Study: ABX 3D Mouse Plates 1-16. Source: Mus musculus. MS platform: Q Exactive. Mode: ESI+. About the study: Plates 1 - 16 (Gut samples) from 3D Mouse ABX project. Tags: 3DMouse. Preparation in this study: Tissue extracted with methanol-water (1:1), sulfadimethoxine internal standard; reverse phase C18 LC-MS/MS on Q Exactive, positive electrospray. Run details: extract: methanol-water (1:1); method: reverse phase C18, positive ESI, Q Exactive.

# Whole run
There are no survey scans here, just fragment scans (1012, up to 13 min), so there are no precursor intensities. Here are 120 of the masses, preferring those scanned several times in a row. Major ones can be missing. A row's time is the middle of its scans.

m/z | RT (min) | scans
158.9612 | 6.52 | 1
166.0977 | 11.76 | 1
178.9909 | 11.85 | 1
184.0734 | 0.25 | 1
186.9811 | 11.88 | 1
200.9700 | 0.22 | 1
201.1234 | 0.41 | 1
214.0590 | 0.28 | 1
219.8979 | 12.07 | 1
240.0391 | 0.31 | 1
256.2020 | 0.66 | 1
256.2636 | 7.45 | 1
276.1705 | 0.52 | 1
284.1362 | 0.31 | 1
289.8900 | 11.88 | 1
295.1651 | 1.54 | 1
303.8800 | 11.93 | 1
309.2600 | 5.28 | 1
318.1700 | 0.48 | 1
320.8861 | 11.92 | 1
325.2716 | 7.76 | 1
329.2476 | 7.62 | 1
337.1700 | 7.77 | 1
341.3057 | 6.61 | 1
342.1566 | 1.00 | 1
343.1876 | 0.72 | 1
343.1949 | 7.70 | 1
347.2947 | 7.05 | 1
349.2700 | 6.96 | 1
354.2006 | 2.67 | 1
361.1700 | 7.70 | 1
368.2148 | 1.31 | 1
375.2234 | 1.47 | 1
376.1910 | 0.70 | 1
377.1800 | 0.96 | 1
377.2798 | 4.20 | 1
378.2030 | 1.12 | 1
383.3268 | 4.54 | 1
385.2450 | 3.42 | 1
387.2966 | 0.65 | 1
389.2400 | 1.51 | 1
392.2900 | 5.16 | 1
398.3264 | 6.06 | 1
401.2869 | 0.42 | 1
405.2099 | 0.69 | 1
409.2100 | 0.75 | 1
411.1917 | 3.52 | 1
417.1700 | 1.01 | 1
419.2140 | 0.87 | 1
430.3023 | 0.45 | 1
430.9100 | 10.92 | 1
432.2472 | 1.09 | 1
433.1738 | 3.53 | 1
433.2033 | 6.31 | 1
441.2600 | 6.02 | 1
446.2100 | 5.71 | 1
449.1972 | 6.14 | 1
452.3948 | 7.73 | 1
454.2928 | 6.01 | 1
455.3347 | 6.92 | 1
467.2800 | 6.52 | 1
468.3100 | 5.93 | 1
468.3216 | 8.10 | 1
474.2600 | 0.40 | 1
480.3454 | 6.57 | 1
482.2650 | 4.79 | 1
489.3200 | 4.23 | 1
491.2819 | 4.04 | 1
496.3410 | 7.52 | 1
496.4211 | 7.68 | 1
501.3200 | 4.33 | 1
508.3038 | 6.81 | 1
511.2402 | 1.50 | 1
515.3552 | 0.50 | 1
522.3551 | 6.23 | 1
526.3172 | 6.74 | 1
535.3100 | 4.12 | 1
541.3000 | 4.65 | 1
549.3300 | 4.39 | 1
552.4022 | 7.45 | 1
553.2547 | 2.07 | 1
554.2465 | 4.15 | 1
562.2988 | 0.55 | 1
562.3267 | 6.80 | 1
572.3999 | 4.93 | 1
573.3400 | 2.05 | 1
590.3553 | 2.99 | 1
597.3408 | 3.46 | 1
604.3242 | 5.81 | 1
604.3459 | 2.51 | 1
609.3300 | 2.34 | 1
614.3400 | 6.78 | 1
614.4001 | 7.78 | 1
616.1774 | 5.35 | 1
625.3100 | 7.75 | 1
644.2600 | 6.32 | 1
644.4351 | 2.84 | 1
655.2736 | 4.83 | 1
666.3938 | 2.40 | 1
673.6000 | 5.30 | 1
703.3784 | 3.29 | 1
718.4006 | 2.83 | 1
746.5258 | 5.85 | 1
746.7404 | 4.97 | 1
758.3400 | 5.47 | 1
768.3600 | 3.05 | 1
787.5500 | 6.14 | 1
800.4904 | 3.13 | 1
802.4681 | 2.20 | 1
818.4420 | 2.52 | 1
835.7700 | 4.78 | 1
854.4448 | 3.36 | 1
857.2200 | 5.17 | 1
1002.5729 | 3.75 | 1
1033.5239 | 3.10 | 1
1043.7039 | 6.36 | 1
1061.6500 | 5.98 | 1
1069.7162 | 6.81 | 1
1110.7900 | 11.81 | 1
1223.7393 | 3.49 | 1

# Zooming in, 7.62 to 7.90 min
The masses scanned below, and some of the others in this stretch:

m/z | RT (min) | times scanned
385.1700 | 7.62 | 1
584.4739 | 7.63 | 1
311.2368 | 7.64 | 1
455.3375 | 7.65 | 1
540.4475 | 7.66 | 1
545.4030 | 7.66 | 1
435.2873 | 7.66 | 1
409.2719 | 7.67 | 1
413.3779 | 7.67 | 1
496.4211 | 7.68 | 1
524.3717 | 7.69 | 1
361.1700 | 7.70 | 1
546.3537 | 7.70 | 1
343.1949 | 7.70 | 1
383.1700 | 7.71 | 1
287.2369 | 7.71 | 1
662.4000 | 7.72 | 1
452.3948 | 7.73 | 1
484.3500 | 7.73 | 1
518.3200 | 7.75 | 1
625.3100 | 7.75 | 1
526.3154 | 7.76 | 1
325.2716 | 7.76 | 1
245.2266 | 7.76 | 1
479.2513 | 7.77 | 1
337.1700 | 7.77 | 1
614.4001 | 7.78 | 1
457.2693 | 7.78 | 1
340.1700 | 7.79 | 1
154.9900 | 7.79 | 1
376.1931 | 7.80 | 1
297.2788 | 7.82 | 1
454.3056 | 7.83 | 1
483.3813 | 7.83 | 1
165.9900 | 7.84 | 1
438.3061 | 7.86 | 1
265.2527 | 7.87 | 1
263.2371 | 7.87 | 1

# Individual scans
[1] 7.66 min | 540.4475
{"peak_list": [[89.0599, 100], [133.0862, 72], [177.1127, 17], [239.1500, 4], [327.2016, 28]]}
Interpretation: [M+NH4]+ of C28H58O8; a weak lead is CCCCCCCCCCCCCCOCCOCCOCCOCCOCCOCCOCCO or something close to it. Likely class: Organooxygen compounds.
Peak formulas, by exact mass: 239.1500 C10H23O6+ | 327.2016 C14H31O8+

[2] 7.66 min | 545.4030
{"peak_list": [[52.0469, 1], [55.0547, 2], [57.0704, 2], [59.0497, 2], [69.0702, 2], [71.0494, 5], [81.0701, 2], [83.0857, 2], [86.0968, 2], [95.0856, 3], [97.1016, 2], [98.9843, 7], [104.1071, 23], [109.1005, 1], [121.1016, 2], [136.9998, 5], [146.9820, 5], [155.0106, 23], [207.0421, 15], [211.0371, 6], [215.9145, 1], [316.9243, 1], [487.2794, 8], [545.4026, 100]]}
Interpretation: Appears at about the same time as scan 1, and together they fit one molecule, C28H58O8, as [M+NH4]+ there and [M+Na]+ here. So this ion is probably C28H58NaO8+.

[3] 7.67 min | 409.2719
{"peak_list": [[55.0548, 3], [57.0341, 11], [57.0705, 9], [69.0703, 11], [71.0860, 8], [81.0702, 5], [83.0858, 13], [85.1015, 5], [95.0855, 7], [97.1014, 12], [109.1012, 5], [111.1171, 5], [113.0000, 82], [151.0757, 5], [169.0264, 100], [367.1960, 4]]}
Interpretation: Ion C20H42O6P+, likely [M+H]+ of C20H41O6P; structure open.
Peak formulas, by exact mass: 57.0341 C3H5O+ | 57.0705 C4H9+ | 69.0703 C5H9+ | 71.0860 C5H11+ | 81.0702 C6H9+ | 83.0858 C6H11+ | 85.1015 C6H13+ | 95.0855 C7H11+ | 97.1014 C7H13+ | 109.1012 C8H13+ | 111.1171 C8H15+ | 113.0000 CH6O4P+ | 151.0757 C9H11O2+ | 169.0264 C4H10O5P+
Possible structures for C20H41O6P [M+H]+ (probability): CCCCCCCCCCCCCCCC1OCC(COP(=O)(O)OC)O1 (in silico) 0.19 | other 0.81

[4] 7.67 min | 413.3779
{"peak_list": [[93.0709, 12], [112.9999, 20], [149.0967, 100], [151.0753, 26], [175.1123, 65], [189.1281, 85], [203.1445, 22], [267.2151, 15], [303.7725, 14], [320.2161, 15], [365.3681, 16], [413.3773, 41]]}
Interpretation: [M+H-H2O]+ of C29H50O2; a weak lead is alpha-Tocopherol, Cc1c(C)c2c(c(C)c1O)CCC(C)(CCCC(C)CCCC(C)CCCC(C)C)O2 or something close to it. Likely class: Prenol lipids. This scan alone may not settle the call.
Peak formulas, by exact mass: 93.0709 C7H9+ | 149.0967 C10H13O+ | 175.1123 C12H15O+ | 189.1281 C13H17O+ | 413.3773 C29H49O+ (precursor)

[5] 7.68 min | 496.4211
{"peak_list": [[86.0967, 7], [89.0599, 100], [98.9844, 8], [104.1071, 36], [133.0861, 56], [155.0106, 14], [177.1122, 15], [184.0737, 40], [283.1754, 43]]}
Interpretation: Small ions: 133.0861 C6H13O3+, 104.1071 C5H14NO+, 89.0599 C4H9O2+, 86.0967 C5H12N+. Often a marker: 133.0861 (polyethylene glycol unit), 104.1071 (choline), 89.0599 (polyethylene glycol unit); isomers are possible.

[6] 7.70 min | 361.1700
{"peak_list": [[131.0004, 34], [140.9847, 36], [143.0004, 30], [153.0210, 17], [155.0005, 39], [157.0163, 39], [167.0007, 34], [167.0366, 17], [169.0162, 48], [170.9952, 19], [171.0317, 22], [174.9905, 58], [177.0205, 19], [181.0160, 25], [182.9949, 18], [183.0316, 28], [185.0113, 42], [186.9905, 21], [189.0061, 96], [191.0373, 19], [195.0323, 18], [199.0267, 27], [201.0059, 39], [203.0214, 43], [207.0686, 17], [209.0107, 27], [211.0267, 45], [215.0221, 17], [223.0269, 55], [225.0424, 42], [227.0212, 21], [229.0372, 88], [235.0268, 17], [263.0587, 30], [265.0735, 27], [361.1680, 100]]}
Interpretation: Reads as nickel adduct ion (NiC17H35O2S+).

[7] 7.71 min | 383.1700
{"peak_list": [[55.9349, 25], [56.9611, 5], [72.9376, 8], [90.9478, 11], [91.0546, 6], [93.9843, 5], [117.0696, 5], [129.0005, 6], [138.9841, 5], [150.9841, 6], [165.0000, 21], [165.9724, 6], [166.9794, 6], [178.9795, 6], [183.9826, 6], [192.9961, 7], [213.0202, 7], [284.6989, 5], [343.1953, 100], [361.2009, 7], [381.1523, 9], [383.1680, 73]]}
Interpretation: Small ions: 117.0696 C9H9+, 91.0546 C7H7+.

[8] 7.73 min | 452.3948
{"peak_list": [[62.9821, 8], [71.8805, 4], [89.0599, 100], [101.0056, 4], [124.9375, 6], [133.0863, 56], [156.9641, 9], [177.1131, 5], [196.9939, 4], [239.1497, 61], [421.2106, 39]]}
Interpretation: Ion C24H54NO6+, likely [M+NH4]+ of C24H50O6; structure open.
Peak formulas, by exact mass: 239.1497 C10H23O6+
Possible structures for C24H50O6 [M+NH4]+ (probability): CCCCCCCCCCCCCCOCCOCCOCCOCCOCCO 0.47 | other 0.53

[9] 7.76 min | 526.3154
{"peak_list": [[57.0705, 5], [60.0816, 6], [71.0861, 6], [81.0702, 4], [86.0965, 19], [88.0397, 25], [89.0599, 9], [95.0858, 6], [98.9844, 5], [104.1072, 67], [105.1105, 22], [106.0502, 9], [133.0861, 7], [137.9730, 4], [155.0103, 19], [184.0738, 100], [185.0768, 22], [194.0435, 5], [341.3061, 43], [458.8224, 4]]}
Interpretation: A weak lead: LPS 18:0, C24H48NO9P, [M+H]+.
Peak formulas, by exact mass: 57.0705 C4H9+ | 60.0816 C3H10N+ | 71.0861 C5H11+ | 81.0702 C6H9+ | 86.0965 C5H12N+ | 88.0397 C3H6NO2+ | 89.0599 C4H9O2+ | 95.0858 C7H11+ | 98.9844 H4O4P+ | 104.1072 C5H14NO+ | 106.0502 C3H8NO3+ | 133.0861 C6H13O3+ | 155.0103 C3H8O5P+ | 184.0738 C5H15NO4P+ | 341.3061 C21H41O3+

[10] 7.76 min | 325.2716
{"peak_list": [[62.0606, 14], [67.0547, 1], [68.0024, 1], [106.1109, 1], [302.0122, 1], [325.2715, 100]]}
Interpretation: Small ions: 67.0547 C5H7+, 62.0606 C2H8NO+.

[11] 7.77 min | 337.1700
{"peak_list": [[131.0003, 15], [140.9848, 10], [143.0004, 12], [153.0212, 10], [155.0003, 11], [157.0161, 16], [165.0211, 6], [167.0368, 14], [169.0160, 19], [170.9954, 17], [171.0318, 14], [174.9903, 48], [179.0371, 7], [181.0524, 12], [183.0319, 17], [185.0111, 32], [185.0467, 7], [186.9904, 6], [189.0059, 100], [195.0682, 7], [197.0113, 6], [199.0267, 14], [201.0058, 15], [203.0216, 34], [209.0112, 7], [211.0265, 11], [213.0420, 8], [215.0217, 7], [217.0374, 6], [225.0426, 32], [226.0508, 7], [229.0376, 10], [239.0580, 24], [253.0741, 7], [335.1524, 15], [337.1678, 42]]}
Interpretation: Reads as nickel adduct ion (NiC15H35O2S+).

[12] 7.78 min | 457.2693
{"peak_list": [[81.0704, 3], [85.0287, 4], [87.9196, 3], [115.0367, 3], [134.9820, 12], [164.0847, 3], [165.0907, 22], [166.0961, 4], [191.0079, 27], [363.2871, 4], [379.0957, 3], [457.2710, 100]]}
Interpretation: Ion C22H43NaO6P+, likely [M+Na]+ of C22H43O6P; structure open.
Peak formulas, by exact mass: 81.0704 C6H9+ | 85.0287 C4H5O2+ | 115.0367 C3H8NaO3+ | 134.9820 CH5NaO4P+ | 165.0907 C10H13O2+ | 191.0079 C4H9NaO5P+ | 363.2871 C21H40NaO3+ loss of CH3O3P | 457.2710 C22H43NaO6P+ (precursor)
Possible structures for C22H43O6P [M+Na]+ (probability): CCCCCCCCCCCCCCCCCC(=O)OCC1COP(=O)(OC)O1 (in silico) 0.10 | CCCCCCCCC=CCCCCCCCC1OCC(COP(=O)(O)OC)O1 (in silico) 0.05 | other 0.85

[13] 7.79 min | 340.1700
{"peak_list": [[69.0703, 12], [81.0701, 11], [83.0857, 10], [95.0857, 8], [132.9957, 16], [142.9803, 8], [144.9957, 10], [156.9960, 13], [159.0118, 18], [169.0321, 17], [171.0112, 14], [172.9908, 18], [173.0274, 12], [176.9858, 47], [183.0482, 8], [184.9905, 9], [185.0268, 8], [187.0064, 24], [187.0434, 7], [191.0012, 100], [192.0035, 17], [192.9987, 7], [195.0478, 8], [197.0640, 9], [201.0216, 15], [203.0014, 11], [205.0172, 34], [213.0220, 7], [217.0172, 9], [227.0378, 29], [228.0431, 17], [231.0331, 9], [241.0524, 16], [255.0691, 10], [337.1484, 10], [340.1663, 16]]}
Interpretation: Small ions: 95.0857 C7H11+, 83.0857 C6H11+, 81.0701 C6H9+, 69.0703 C5H9+.

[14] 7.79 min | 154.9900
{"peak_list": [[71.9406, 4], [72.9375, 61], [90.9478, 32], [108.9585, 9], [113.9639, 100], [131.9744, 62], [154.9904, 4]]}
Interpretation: Reads as inorganic or metal-containing ion.

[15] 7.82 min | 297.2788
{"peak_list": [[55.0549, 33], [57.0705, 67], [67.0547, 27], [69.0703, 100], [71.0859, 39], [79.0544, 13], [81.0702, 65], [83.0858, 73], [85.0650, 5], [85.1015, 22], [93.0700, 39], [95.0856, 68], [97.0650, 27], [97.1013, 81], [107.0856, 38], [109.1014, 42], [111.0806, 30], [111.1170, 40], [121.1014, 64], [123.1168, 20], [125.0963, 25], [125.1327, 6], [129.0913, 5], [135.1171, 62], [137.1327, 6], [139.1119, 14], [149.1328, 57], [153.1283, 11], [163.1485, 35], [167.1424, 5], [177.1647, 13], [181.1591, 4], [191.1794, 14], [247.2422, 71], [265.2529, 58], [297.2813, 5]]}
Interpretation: A weak lead: FA 18:1 methyl ester, C19H36O2, [M+H]+.
Peak formulas, by exact mass: 55.0549 C4H7+ | 57.0705 C4H9+ | 67.0547 C5H7+ | 69.0703 C5H9+ | 71.0859 C5H11+ | 79.0544 C6H7+ | 81.0702 C6H9+ | 83.0858 C6H11+ | 85.0650 C5H9O+ | 85.1015 C6H13+ | 93.0700 C7H9+ | 95.0856 C7H11+ | 97.0650 C6H9O+ | 97.1013 C7H13+ | 107.0856 C8H11+ | 109.1014 C8H13+ | 111.0806 C7H11O+ | 111.1170 C8H15+ | 121.1014 C9H13+ | 123.1168 C9H15+ | 125.0963 C8H13O+ | 125.1327 C9H17+ | 135.1171 C10H15+ | 137.1327 C10H17+ | 139.1119 C9H15O+ | 149.1328 C11H17+ | 153.1283 C10H17O+ | 163.1485 C12H19+ | 167.1424 C11H19O+ | 181.1591 C12H21O+ | 247.2422 C18H31+ | 265.2529 C18H33O+ loss of CH4O | 297.2813 C19H37O2+ (precursor)

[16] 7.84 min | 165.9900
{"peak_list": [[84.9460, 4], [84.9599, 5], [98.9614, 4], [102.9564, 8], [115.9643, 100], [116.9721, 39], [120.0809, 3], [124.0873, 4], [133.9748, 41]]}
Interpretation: Reads as inorganic or metal-containing ion.

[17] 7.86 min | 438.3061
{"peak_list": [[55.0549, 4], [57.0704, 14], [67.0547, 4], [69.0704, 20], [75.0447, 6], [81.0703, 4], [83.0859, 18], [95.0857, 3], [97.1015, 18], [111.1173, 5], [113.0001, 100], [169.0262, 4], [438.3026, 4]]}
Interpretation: Small ions: 97.1015 C7H13+, 83.0859 C6H11+, 75.0447 C3H7O2+, 69.0704 C5H9+, 57.0704 C4H9+.

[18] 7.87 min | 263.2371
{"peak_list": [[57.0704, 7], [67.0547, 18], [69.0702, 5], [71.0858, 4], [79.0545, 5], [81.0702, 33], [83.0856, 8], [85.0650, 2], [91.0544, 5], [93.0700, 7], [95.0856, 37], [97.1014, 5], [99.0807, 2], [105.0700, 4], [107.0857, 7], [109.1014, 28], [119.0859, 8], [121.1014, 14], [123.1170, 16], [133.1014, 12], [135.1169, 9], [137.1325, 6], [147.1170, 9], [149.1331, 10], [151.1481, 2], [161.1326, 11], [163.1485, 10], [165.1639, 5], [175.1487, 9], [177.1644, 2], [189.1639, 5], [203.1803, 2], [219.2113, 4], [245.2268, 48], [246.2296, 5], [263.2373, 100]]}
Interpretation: Composition C18H31O+; not identified further. Likely class: Fatty Acyls.
Peak formulas, by exact mass: 57.0704 C4H9+ | 67.0547 C5H7+ | 69.0702 C5H9+ | 71.0858 C5H11+ | 79.0545 C6H7+ | 81.0702 C6H9+ | 83.0856 C6H11+ | 85.0650 C5H9O+ | 91.0544 C7H7+ | 93.0700 C7H9+ | 95.0856 C7H11+ | 97.1014 C7H13+ | 99.0807 C6H11O+ | 105.0700 C8H9+ | 107.0857 C8H11+ | 109.1014 C8H13+ | 119.0859 C9H11+ | 121.1014 C9H13+ | 123.1170 C9H15+ | 133.1014 C10H13+ | 135.1169 C10H15+ | 137.1325 C10H17+ | 147.1170 C11H15+ | 149.1331 C11H17+ | 151.1481 C11H19+ | 161.1326 C12H17+ | 163.1485 C12H19+ | 165.1639 C12H21+ loss of C6H10O | 175.1487 C13H19+ loss of C5H12O | 177.1644 C13H21+ loss of C5H10O | 189.1639 C14H21+ loss of C4H10O | 203.1803 C15H23+ loss of C3H8O | 219.2113 C16H27+ loss of C2H4O | 245.2268 C18H29+ loss of H2O | 263.2373 C18H31O+ (precursor)

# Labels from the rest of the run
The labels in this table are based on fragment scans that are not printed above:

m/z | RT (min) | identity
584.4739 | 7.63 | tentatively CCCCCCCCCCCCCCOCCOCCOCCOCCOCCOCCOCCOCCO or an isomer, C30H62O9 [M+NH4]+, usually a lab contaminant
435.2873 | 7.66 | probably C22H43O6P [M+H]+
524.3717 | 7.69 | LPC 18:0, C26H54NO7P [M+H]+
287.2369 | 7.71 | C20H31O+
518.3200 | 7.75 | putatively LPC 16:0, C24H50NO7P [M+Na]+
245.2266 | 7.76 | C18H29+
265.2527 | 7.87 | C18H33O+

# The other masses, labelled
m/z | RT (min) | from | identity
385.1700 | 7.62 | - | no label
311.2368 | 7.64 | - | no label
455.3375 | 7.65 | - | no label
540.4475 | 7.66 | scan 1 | tentatively CCCCCCCCCCCCCCOCCOCCOCCOCCOCCOCCOCCO or an isomer, C28H58O8 [M+NH4]+, usually a lab contaminant
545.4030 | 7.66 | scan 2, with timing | probably [M+Na]+ of the molecule that gives 540.4475 (tentatively CCCCCCCCCCCCCCOCCOCCOCCOCCOCCOCCOCCO or an isomer), usually a lab contaminant
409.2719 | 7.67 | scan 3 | probably C20H41O6P [M+H]+
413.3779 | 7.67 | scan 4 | tentatively alpha-Tocopherol or an isomer, C29H50O2 [M+H-H2O]+
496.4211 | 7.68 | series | probably a PEG-type polymer or detergent, in a series 44.026 Da apart in neutral mass
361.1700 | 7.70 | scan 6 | probably a nickel adduct ion
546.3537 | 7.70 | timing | probably [M+Na]+ of the molecule that gives 524.3717 (LPC 18:0)
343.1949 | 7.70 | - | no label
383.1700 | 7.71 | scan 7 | no label
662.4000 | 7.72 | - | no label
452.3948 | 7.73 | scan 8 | probably C24H50O6 [M+NH4]+, in a PEG-type series, so probably a contaminant
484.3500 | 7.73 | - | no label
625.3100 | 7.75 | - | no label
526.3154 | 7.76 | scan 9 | tentatively LPS 18:0, C24H48NO9P [M+H]+
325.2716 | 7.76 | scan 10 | no label
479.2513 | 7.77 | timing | probably [M+2Na-H]+ of the molecule that gives 457.2693 (C22H43O6P)
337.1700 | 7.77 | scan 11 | probably a nickel adduct ion
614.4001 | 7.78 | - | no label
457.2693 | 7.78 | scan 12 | probably C22H43O6P [M+Na]+
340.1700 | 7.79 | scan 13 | no label
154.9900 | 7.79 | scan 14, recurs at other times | probably an inorganic or metal-containing ion (perhaps background, or a peak's tail)
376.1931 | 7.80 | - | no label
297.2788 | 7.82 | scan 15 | tentatively FA 18:1 methyl ester, C19H36O2 [M+H]+
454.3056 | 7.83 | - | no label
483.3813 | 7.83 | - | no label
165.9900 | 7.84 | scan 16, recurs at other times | probably an inorganic or metal-containing ion (perhaps background, or a peak's tail)
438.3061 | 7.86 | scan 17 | no label
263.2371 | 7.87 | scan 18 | C18H31O+

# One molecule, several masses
- At 7.66 min, 2 masses probably come from one molecule, tentatively CCCCCCCCCCCCCCOCCOCCOCCOCCOCCOCCOCCO or an isomer (C28H58O8), usually a lab contaminant: 540.4475 [M+NH4]+ and 545.4030 [M+Na]+.
- At 7.69 min, 2 masses probably come from one molecule, LPC 18:0 (C26H54NO7P): 524.3717 [M+H]+ and 546.3537 [M+Na]+.
- At 7.78 min, 2 masses probably come from one molecule, C22H43O6P: 457.2693 [M+Na]+ and 479.2513 [M+2Na-H]+.